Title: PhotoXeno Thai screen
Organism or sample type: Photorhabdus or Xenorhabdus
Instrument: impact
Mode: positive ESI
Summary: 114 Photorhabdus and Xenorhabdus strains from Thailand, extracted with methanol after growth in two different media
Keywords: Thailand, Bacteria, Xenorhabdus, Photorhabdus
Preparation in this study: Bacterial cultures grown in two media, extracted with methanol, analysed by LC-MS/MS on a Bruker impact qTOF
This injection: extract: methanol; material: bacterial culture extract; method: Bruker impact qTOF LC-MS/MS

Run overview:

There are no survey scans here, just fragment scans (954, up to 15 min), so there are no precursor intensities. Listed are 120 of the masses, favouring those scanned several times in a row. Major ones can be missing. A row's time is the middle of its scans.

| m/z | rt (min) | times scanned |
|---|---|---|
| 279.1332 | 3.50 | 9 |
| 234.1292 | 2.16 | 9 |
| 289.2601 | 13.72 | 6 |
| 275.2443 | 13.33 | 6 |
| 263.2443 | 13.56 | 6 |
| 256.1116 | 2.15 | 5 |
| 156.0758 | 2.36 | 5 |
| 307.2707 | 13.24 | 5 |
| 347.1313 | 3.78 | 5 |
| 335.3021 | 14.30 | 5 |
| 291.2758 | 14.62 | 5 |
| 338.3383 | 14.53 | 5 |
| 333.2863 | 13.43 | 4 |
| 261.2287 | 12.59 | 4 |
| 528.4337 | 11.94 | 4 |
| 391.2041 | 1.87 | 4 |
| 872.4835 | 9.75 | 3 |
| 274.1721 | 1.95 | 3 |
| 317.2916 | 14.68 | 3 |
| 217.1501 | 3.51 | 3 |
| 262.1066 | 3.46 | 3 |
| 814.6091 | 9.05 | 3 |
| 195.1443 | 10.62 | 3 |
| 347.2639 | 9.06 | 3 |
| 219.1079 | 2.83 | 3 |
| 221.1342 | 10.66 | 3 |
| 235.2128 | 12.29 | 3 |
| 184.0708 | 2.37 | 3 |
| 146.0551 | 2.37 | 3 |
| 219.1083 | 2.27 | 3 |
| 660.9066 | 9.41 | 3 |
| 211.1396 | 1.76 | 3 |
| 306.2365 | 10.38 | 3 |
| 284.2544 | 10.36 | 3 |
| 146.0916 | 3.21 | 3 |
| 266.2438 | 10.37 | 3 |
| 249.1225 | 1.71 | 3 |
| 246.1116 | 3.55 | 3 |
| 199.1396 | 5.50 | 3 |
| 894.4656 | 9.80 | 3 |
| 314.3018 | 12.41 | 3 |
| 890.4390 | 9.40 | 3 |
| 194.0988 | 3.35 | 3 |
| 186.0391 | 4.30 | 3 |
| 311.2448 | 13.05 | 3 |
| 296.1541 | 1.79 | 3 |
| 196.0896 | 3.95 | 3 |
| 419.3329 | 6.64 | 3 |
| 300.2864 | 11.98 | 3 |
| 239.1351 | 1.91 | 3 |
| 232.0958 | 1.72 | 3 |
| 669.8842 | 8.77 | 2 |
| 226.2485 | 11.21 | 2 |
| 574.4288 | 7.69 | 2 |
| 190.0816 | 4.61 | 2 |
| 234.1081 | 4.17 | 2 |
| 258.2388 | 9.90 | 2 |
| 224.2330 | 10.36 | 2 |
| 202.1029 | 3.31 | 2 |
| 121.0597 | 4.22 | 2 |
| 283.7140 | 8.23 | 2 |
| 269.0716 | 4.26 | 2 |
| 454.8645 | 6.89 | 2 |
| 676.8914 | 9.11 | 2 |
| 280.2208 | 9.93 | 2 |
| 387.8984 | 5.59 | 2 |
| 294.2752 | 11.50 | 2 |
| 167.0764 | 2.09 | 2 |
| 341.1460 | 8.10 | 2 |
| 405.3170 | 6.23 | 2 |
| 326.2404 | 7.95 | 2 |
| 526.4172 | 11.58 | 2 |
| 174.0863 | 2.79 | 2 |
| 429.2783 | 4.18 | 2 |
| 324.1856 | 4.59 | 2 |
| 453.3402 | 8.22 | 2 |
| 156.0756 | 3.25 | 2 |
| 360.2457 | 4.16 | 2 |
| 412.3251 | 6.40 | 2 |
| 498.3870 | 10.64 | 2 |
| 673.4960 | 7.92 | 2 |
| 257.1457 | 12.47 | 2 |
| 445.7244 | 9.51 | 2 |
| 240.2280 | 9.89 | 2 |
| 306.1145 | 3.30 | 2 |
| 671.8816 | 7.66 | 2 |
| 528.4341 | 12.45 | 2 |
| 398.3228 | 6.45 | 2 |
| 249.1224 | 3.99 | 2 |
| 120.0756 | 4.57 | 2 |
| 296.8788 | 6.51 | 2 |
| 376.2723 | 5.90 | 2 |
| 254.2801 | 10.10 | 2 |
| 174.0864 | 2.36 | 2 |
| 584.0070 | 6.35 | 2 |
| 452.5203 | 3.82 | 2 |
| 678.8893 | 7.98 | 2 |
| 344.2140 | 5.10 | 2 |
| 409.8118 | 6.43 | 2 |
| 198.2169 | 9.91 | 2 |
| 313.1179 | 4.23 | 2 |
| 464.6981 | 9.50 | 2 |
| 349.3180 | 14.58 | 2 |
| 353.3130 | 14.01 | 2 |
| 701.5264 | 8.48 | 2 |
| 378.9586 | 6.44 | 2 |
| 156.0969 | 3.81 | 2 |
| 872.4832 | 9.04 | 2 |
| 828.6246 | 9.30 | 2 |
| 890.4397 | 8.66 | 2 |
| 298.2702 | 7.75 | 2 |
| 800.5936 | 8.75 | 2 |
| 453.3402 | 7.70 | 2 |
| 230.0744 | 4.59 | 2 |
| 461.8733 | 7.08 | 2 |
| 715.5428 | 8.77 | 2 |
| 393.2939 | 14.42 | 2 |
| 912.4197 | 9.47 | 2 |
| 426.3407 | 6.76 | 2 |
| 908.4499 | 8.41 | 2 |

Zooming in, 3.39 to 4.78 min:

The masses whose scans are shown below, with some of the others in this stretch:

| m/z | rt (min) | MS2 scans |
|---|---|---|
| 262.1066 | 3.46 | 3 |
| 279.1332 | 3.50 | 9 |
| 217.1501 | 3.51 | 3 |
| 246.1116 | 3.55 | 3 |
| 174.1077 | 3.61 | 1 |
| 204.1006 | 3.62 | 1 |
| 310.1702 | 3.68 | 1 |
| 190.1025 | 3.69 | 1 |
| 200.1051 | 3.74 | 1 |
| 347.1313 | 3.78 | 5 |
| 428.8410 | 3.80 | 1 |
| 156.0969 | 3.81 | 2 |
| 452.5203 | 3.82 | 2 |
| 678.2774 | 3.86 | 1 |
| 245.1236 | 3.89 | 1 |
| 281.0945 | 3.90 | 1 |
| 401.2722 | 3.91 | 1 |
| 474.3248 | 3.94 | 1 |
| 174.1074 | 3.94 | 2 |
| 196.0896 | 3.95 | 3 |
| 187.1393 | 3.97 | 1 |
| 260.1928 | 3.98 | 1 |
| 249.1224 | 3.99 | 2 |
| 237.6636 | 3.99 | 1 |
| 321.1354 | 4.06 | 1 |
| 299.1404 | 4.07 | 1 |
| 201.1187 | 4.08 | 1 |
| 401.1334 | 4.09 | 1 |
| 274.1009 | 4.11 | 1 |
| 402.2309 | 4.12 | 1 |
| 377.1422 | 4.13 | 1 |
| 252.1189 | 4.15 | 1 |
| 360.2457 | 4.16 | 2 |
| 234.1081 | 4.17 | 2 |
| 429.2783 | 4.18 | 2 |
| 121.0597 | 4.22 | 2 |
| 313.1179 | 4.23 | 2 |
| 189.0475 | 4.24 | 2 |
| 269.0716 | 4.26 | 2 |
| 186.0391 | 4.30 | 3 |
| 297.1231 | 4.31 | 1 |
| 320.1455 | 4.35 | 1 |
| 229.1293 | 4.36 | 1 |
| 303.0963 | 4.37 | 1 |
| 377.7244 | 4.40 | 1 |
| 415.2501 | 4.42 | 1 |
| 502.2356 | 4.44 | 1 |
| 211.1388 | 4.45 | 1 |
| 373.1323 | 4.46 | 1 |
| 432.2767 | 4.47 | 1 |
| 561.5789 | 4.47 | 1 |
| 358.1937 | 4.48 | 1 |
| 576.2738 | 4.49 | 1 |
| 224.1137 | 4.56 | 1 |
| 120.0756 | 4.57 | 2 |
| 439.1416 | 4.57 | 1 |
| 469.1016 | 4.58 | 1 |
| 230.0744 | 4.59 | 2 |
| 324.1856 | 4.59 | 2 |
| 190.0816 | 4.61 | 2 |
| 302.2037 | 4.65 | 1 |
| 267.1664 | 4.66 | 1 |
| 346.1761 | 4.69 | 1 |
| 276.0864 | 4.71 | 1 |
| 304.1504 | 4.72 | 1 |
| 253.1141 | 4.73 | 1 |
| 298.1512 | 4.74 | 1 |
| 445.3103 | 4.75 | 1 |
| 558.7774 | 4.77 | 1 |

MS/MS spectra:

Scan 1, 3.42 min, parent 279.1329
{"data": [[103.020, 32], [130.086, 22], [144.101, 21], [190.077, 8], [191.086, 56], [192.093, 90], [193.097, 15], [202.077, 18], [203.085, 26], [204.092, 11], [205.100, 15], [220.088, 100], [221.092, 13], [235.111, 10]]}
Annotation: Ranked ion formulas (unconfirmed): C11H23N2O4S+ 0.27. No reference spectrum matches.

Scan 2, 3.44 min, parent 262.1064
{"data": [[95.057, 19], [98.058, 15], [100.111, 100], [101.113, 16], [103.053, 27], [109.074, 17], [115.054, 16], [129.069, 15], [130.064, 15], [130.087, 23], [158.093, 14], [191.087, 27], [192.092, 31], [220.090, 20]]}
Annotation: Mass differences fit C5H8O4 to 130.064. Low-mass fragments fit 100.111 C6H14N+. Formula: undetermined. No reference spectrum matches.

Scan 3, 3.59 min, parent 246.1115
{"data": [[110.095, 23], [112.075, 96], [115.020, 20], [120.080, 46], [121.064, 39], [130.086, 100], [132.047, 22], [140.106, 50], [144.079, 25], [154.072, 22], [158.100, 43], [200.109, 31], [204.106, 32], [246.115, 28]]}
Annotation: Ion formula probably C14H16NO3+. This scan alone may not settle the call. Confidence 0.68.
Peak assignments: 144.079 C10H10N+; 130.086 C6H12NO2+; 121.064 C8H9O+; 120.080 C8H10N+; 112.075 C6H10NO+; 110.095 C7H12N+

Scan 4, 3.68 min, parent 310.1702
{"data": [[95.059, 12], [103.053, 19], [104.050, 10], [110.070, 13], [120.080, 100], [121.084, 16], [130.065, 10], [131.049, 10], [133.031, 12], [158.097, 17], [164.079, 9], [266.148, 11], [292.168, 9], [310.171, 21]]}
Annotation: Formula: undetermined. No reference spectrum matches.

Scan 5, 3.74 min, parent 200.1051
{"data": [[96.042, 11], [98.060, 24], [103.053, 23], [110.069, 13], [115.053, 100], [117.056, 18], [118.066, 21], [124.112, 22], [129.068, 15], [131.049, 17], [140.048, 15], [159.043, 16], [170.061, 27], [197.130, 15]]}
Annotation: Ion formula probably C13H14NO+. Confidence 0.58.
Peak assignments: 170.061 C11H8NO+ (loss of C2H6); 140.048 C10H6N+ (loss of C3H8O); 131.049 C9H7O+ (loss of C4H7N); 129.068 C10H9+ (loss of C3H5NO); 118.066 C8H8N+ (loss of C5H6O); 115.053 C9H7+ (loss of C4H7NO); 103.053 C8H7+ (loss of C5H7NO); 98.060 C5H8NO+
Possible structures for C13H13NO [M+H]+ (probability): 4-(1-methylindol-3-yl)but-3-en-2-one, CC(=O)C=Cc1cn(C)c2ccccc12: 0.29; none of these: 0.71

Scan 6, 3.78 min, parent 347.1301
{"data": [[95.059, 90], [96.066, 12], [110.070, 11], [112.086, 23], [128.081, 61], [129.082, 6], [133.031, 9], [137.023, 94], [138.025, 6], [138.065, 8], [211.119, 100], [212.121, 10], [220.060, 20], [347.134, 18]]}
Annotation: Likely formula C16H18N4O5 ([M+H]+, ion C16H19N4O5+). Confidence 0.90. Class: Carboxylic acids and derivatives.
Peak assignments: 347.134 precursor; 220.060 C11H10NO4+; 211.119 C9H15N4O2+; 138.065 C6H8N3O+; 137.023 C7H5O3+; 128.081 C5H10N3O+; 112.086 C5H10N3+; 110.070 C5H8N3+; 95.059 C5H7N2+

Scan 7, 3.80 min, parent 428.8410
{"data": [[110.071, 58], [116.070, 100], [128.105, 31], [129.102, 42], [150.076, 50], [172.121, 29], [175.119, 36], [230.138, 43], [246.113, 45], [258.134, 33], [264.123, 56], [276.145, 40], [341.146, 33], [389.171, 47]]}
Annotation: Low-mass fragments fit 116.070 C5H10NO2+. Formula: undetermined. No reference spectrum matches.

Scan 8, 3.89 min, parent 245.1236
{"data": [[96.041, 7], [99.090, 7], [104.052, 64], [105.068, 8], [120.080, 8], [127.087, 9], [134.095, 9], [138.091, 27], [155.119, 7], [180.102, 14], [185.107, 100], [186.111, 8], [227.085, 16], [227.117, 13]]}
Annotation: Low-mass fragments fit 99.090 C5H11N2+. Formula: undetermined. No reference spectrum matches.

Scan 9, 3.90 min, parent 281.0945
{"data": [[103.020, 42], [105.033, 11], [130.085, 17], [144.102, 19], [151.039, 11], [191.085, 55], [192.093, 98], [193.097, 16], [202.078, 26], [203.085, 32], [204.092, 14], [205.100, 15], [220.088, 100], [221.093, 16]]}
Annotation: Probably not a sample metabolite as such: calcium adduct ion, CaC14H22OCl+. Confidence 0.53.

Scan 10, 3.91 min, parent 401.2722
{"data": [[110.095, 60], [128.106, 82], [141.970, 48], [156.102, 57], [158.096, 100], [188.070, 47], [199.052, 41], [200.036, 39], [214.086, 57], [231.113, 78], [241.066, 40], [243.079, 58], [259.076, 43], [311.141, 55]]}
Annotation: Likely formula C19H36N4O5 ([M+H]+, ion C19H37N4O5+). Confidence 0.84. Class: Polypeptides. This scan alone may not settle the call.
Peak assignments: 214.086 C13H12NO2+; 188.070 C11H10NO2+; 158.096 C11H12N+; 156.102 C8H14NO2+; 128.106 C7H14NO+; 110.095 C7H12N+

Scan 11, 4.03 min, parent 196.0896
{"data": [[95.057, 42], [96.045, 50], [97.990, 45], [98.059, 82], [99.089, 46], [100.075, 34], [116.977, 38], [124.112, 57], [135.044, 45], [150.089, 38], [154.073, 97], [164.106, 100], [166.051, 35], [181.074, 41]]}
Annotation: Formula: undetermined. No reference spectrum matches.

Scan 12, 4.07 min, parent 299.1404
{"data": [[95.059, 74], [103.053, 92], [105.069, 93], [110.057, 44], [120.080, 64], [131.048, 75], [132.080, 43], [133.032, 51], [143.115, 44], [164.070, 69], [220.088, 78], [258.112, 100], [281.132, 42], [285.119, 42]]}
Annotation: Mass differences fit H2O to 281.132. Ranked ion formulas (unconfirmed): C14H23N2O3S+ 0.56; C17H19N2O3+ 0.11. If right, neutral C14H22N2O3S, [M+H]+. Assuming C14H23N2O3S+: peaks explained: 281.132 C14H21N2O2S+, 258.112 C12H20NO3S+, 164.070 C9H10NO2+, 143.115 C7H15N2O+, 133.032 C5H9O2S+, 132.080 C9H10N+, 131.048 C9H7O+, 120.080 C8H10N+, 105.069 C8H9+, 103.053 C8H7+, 95.059 C5H7N2+. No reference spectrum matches.

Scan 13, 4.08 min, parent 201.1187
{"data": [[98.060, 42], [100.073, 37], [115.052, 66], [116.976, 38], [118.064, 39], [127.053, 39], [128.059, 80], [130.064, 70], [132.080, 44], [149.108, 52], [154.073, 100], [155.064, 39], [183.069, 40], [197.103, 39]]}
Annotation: Formula: undetermined. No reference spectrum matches.

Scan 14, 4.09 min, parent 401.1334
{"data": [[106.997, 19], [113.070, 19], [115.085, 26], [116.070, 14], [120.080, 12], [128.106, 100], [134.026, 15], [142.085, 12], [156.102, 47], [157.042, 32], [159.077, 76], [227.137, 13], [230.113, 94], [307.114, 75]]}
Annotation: Low-mass fragments fit 116.070 C5H10NO2+, 115.085 C5H11N2O+. Formula: undetermined. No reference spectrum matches.

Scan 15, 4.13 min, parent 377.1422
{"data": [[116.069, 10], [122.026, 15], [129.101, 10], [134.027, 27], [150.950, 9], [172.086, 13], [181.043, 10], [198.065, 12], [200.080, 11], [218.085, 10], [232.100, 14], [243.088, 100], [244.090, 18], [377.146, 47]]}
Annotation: [M+H]+ of C17H20N4O6, probably Riboflavin, Cc1cc2nc3c(=O)[nH]c(=O)nc-3n(CC(O)C(O)C(O)CO)c2cc1C. Confidence 0.75. Class: Pteridines and derivatives.
Peak assignments: 377.146 precursor; 243.088 C12H11N4O2+ from *n1c2nc(=O)[nH]c(=O)c-2nc2cc(C)c(C)cc21; 200.080 C11H10N3O+; 198.065 C11H8N3O+; 181.043 C4H9N2O6+; 172.086 C10H10N3+; 129.101 C6H13N2O+; 116.069 C5H10NO2+
Possible structures for C17H20N4O6 [M+H]+ (probability): Riboflavin, Cc1cc2nc3c(=O)[nH]c(=O)nc-3n(CC(O)C(O)C(O)CO)c2cc1C: 0.75; Cc1cc2nc(-c3nnco3)c(=O)n(CC(O)C(O)C(O)CO)c2cc1C: 0.06; Cc1cc2nc3[nH]c(=O)n(CC(O)C(O)C(O)CO)c(=O)c3nc2cc1C: 0.05; Cc1cccc2c1nc1c(=O)n(C)c(=O)nc-1n2CC(O)C(O)C(O)CO: 0.05; none of these: 0.09

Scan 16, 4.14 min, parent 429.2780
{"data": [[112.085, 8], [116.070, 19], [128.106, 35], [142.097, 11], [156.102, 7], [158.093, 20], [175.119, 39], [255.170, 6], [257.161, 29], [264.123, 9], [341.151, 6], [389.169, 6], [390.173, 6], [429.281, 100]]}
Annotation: Low-mass fragments fit 116.070 C5H10NO2+. Formula: undetermined. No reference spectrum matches.

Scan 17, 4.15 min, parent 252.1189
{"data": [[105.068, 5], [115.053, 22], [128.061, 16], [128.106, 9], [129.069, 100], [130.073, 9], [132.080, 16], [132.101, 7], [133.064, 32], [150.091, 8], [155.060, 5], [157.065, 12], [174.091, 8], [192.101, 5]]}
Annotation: Ranked ion formulas (unconfirmed): C13H18NO4+ 0.50; C11H19NNaO4+ 0.13. If right, neutral C13H17NO4, [M+H]+. Assuming C13H18NO4+: assigned product ions: 192.101 C11H14NO2+, 174.091 C11H12NO+, 157.065 C11H9O+, 150.091 C9H12NO+, 133.064 C9H9O+, 132.101 C6H14NO2+, 132.080 C9H10N+, 129.069 C10H9+, 128.106 C7H14NO+, 115.053 C9H7+, 105.068 C8H9+. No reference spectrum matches.

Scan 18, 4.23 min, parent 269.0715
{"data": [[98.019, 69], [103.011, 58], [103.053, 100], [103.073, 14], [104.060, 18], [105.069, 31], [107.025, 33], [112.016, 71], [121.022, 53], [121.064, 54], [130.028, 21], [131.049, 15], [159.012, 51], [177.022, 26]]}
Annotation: Formula: undetermined. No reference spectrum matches.

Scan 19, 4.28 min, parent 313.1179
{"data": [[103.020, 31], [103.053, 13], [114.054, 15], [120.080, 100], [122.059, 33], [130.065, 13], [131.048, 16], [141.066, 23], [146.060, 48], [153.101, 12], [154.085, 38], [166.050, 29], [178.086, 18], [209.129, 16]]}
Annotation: Likely formula C14H20N2O4S ([M+H]+, ion C14H21N2O4S+). Confidence 0.73.
Peak assignments: 178.086 C10H12NO2+; 166.050 C8H8NO3+; 154.085 C8H12NO2+; 153.101 C8H13N2O+; 146.060 C9H8NO+; 141.066 C6H9N2O2+; 131.048 C9H7O+; 130.065 C9H8N+; 122.059 C7H8NO+; 120.080 C8H10N+; 114.054 C5H8NO2+; 103.053 C8H7+; 103.020 C4H7OS+
Possible structures for C14H20N2O4S [M+H]+ (probability): CSCC(N)C(O)C(=O)NC(Cc1ccccc1)C(=O)O (in silico): 0.10; none of these: 0.90

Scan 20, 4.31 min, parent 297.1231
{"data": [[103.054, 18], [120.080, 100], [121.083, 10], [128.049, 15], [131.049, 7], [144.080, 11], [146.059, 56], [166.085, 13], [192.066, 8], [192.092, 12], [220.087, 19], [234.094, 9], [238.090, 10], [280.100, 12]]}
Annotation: Ranked ion formulas (unconfirmed): C14H21N2O3S+ 0.46. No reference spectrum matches.

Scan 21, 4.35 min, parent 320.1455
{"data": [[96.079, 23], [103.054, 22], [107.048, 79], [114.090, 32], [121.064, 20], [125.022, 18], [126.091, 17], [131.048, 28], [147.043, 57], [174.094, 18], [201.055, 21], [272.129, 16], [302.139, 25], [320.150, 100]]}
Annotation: Ranked ion formulas (unconfirmed): C17H22NO5+ 0.59. Assuming C17H22NO5+: peaks explained: 302.139 C17H20NO4+, 272.129 C16H18NO3+, 147.043 C9H7O2+, 131.048 C9H7O+, 126.091 C7H12NO+, 125.022 C6H5O3+, 121.064 C8H9O+, 114.090 C6H12NO+, 107.048 C7H7O+, 103.054 C8H7+, 96.079 C6H10N+. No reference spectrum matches.

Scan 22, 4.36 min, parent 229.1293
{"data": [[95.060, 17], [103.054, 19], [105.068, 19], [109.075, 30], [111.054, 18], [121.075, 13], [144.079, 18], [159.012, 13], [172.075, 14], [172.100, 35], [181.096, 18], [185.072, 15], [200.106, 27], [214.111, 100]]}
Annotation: Ranked ion formulas (unconfirmed): C14H17N2O+ 0.22. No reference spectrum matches.

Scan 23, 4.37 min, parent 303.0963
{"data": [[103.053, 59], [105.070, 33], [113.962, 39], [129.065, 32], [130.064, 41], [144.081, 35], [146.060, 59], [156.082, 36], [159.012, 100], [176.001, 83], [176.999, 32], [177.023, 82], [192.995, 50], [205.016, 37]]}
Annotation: Formula: undetermined. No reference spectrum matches.

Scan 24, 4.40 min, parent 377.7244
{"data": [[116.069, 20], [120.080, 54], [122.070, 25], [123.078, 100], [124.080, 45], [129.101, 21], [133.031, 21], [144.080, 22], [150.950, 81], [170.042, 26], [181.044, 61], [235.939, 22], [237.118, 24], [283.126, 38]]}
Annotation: Low-mass fragments fit 116.069 C5H10NO2+. Formula: undetermined. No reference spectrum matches.

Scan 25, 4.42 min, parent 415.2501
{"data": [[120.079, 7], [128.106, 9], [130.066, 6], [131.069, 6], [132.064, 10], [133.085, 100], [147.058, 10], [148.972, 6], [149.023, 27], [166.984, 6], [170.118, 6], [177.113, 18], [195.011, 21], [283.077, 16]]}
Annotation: Ion formula probably C18H39O10+. Another ion of the same compound would help confirm this. Confidence 0.73.
Peak assignments: 195.011 C5H7O8+; 177.113 C8H17O4+; 149.023 C8H5O3+; 133.085 C6H13O3+; 131.069 C6H11O3+

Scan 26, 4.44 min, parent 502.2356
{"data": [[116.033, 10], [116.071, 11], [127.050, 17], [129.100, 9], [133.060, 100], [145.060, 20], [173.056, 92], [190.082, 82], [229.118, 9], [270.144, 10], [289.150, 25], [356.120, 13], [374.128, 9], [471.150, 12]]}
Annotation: Low-mass fragments fit 116.071 C5H10NO2+, 116.033 C4H6NO3+. Formula: undetermined. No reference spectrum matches.

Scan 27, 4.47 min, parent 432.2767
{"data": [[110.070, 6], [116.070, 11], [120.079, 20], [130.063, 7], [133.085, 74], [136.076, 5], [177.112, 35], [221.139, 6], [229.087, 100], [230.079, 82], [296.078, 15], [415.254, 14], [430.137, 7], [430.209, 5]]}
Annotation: Ion formula probably C18H42NO10+. This scan alone may not settle the call.

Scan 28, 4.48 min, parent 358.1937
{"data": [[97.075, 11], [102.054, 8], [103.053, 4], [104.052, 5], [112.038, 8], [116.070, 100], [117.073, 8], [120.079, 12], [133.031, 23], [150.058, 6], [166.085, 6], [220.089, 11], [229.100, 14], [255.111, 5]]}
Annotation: Low-mass fragments fit 116.070 C5H10NO2+, 102.054 C4H8NO2+. Formula: undetermined. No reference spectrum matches.

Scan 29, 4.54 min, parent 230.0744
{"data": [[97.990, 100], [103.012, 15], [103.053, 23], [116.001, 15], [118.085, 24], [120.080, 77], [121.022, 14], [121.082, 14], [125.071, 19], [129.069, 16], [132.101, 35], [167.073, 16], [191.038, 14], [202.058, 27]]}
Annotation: The ion is C11H13NNaO3+. Another ion of the same compound would help confirm this. Some main peaks are unassigned, so the spectrum may be mixed.

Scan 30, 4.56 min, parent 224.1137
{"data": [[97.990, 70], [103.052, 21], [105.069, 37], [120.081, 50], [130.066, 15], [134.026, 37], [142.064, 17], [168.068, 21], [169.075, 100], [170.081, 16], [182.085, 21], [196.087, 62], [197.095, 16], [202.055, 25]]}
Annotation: Formula: undetermined. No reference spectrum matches.

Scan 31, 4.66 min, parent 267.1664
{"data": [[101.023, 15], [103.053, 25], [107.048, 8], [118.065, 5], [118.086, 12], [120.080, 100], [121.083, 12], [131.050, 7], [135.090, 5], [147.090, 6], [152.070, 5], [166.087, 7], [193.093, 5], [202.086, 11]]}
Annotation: Low-mass fragments fit 118.086 C5H12NO2+. Ranked ion formulas (unconfirmed): C14H23N2O3+ 0.11. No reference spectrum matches.

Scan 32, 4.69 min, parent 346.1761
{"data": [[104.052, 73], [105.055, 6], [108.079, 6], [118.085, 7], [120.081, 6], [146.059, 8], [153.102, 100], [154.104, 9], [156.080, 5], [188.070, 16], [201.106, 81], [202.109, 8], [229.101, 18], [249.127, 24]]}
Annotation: Likely formula C15H27N3O4S ([M+H]+, ion C15H28N3O4S+). Confidence 0.77. Class: Carboxylic acids and derivatives.
Peak assignments: 249.127 C10H21N2O3S+ (loss of C5H7NO); 229.101 C10H17N2O2S+; 201.106 C9H17N2OS+; 188.070 C11H10NO2+; 156.080 C11H10N+; 153.102 C8H13N2O+; 146.059 C9H8NO+; 120.081 C8H10N+; 118.085 C5H12NO2+; 108.079 C7H10N+; 104.052 C4H10NS+
Possible structures for C15H27N3O4S [M+H]+ (probability): Pro-Met-Val, CSCCC(NC(=O)C1CCCN1)C(=O)NC(C(=O)O)C(C)C: 0.29; CCCC(NC(=O)C(CCSC)NC(=O)C1CCCN1)C(=O)O (in silico): 0.03; none of these: 0.68

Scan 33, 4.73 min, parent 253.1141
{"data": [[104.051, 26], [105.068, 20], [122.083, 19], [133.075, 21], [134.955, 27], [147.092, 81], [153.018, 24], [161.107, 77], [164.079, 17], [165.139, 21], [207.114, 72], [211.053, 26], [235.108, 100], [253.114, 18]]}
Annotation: Low-mass fragments fit 165.139 C10H17N2+. Ranked ion formulas (unconfirmed): C12H17N2O4+ 0.08. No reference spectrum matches.

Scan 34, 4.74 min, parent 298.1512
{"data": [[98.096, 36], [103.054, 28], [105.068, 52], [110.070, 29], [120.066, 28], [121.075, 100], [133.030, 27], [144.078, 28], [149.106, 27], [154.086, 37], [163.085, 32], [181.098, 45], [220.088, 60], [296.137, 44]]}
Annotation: Low-mass fragments fit 98.096 C6H12N+. Ranked ion formulas (unconfirmed): C17H20N3O2+ 0.10. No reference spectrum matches.

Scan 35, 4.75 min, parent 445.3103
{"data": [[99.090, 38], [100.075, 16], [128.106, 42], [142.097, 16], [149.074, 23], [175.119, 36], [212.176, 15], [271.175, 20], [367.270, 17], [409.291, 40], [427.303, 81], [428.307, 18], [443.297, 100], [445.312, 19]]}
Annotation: Ion formula probably C20H41N6O5+. Another ion of the same compound would help confirm this. Confidence 0.80.
Peak assignments: 445.312 precursor; 427.303 C20H39N6O4+ (loss of H2O); 409.291 C20H37N6O3+ (loss of 2 H2O); 367.270 C19H35N4O3+ (loss of CH6N2O2); 271.175 C12H23N4O3+; 175.119 C6H15N4O2+; 142.097 C6H12N3O+; 128.106 C7H14NO+; 100.075 C5H10NO+; 99.090 C5H11N2+

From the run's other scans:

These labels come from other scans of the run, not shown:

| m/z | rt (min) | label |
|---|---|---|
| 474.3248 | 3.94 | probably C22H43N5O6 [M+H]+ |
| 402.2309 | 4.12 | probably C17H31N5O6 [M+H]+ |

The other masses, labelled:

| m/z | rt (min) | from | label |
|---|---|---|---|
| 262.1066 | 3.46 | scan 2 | unassigned |
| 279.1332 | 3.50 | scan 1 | unassigned |
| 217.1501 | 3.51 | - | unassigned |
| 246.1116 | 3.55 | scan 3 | tentatively C14H16NO3+ |
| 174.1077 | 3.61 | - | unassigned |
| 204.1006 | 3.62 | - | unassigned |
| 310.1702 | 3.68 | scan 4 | unassigned |
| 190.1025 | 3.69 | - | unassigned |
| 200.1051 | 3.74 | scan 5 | tentatively C13H14NO+ |
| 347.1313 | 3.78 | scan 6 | probably C16H18N4O5 [M+H]+ |
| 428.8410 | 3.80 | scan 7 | unassigned |
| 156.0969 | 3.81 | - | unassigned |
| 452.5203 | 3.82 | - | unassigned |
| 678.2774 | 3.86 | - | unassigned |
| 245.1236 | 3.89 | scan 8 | unassigned |
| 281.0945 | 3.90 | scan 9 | probably a calcium adduct ion |
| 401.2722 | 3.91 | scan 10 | probably C19H36N4O5 [M+H]+ |
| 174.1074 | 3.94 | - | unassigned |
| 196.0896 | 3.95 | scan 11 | unassigned |
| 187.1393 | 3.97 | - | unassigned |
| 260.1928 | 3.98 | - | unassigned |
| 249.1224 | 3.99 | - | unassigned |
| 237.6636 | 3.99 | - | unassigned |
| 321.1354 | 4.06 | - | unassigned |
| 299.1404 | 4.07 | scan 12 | unassigned |
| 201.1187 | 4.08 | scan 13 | unassigned |
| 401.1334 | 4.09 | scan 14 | unassigned |
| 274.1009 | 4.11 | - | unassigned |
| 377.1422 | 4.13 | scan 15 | likely Riboflavin, C17H20N4O6 [M+H]+ |
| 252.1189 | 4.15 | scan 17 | unassigned |
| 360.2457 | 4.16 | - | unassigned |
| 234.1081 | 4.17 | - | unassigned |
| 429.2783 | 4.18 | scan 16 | unassigned |
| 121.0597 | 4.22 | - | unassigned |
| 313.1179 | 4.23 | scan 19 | probably C14H20N2O4S [M+H]+ |
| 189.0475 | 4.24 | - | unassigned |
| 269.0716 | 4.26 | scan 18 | unassigned |
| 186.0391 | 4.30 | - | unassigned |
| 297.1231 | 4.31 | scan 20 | unassigned |
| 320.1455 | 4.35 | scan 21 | unassigned |
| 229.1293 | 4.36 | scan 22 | unassigned |
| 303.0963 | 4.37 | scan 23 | unassigned |
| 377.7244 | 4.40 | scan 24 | unassigned |
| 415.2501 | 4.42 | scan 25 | tentatively C18H39O10+ |
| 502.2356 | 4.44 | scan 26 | unassigned |
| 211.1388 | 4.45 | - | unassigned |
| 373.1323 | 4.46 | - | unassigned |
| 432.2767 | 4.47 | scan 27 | tentatively C18H42NO10+ |
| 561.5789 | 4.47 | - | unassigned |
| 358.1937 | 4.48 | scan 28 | unassigned |
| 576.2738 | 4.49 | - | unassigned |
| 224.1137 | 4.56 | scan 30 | unassigned |
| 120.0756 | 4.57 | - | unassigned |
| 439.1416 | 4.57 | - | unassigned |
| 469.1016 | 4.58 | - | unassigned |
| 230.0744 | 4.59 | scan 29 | probably C11H13NNaO3+ (the spectrum may be mixed) |
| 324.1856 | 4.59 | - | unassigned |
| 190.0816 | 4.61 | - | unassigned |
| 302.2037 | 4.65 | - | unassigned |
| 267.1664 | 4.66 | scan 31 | unassigned |
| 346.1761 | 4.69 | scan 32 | probably C15H27N3O4S [M+H]+ |
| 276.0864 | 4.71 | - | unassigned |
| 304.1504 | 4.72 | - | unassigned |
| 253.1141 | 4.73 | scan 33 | unassigned |
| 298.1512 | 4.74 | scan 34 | unassigned |
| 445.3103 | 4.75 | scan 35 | tentatively C20H41N6O5+ |
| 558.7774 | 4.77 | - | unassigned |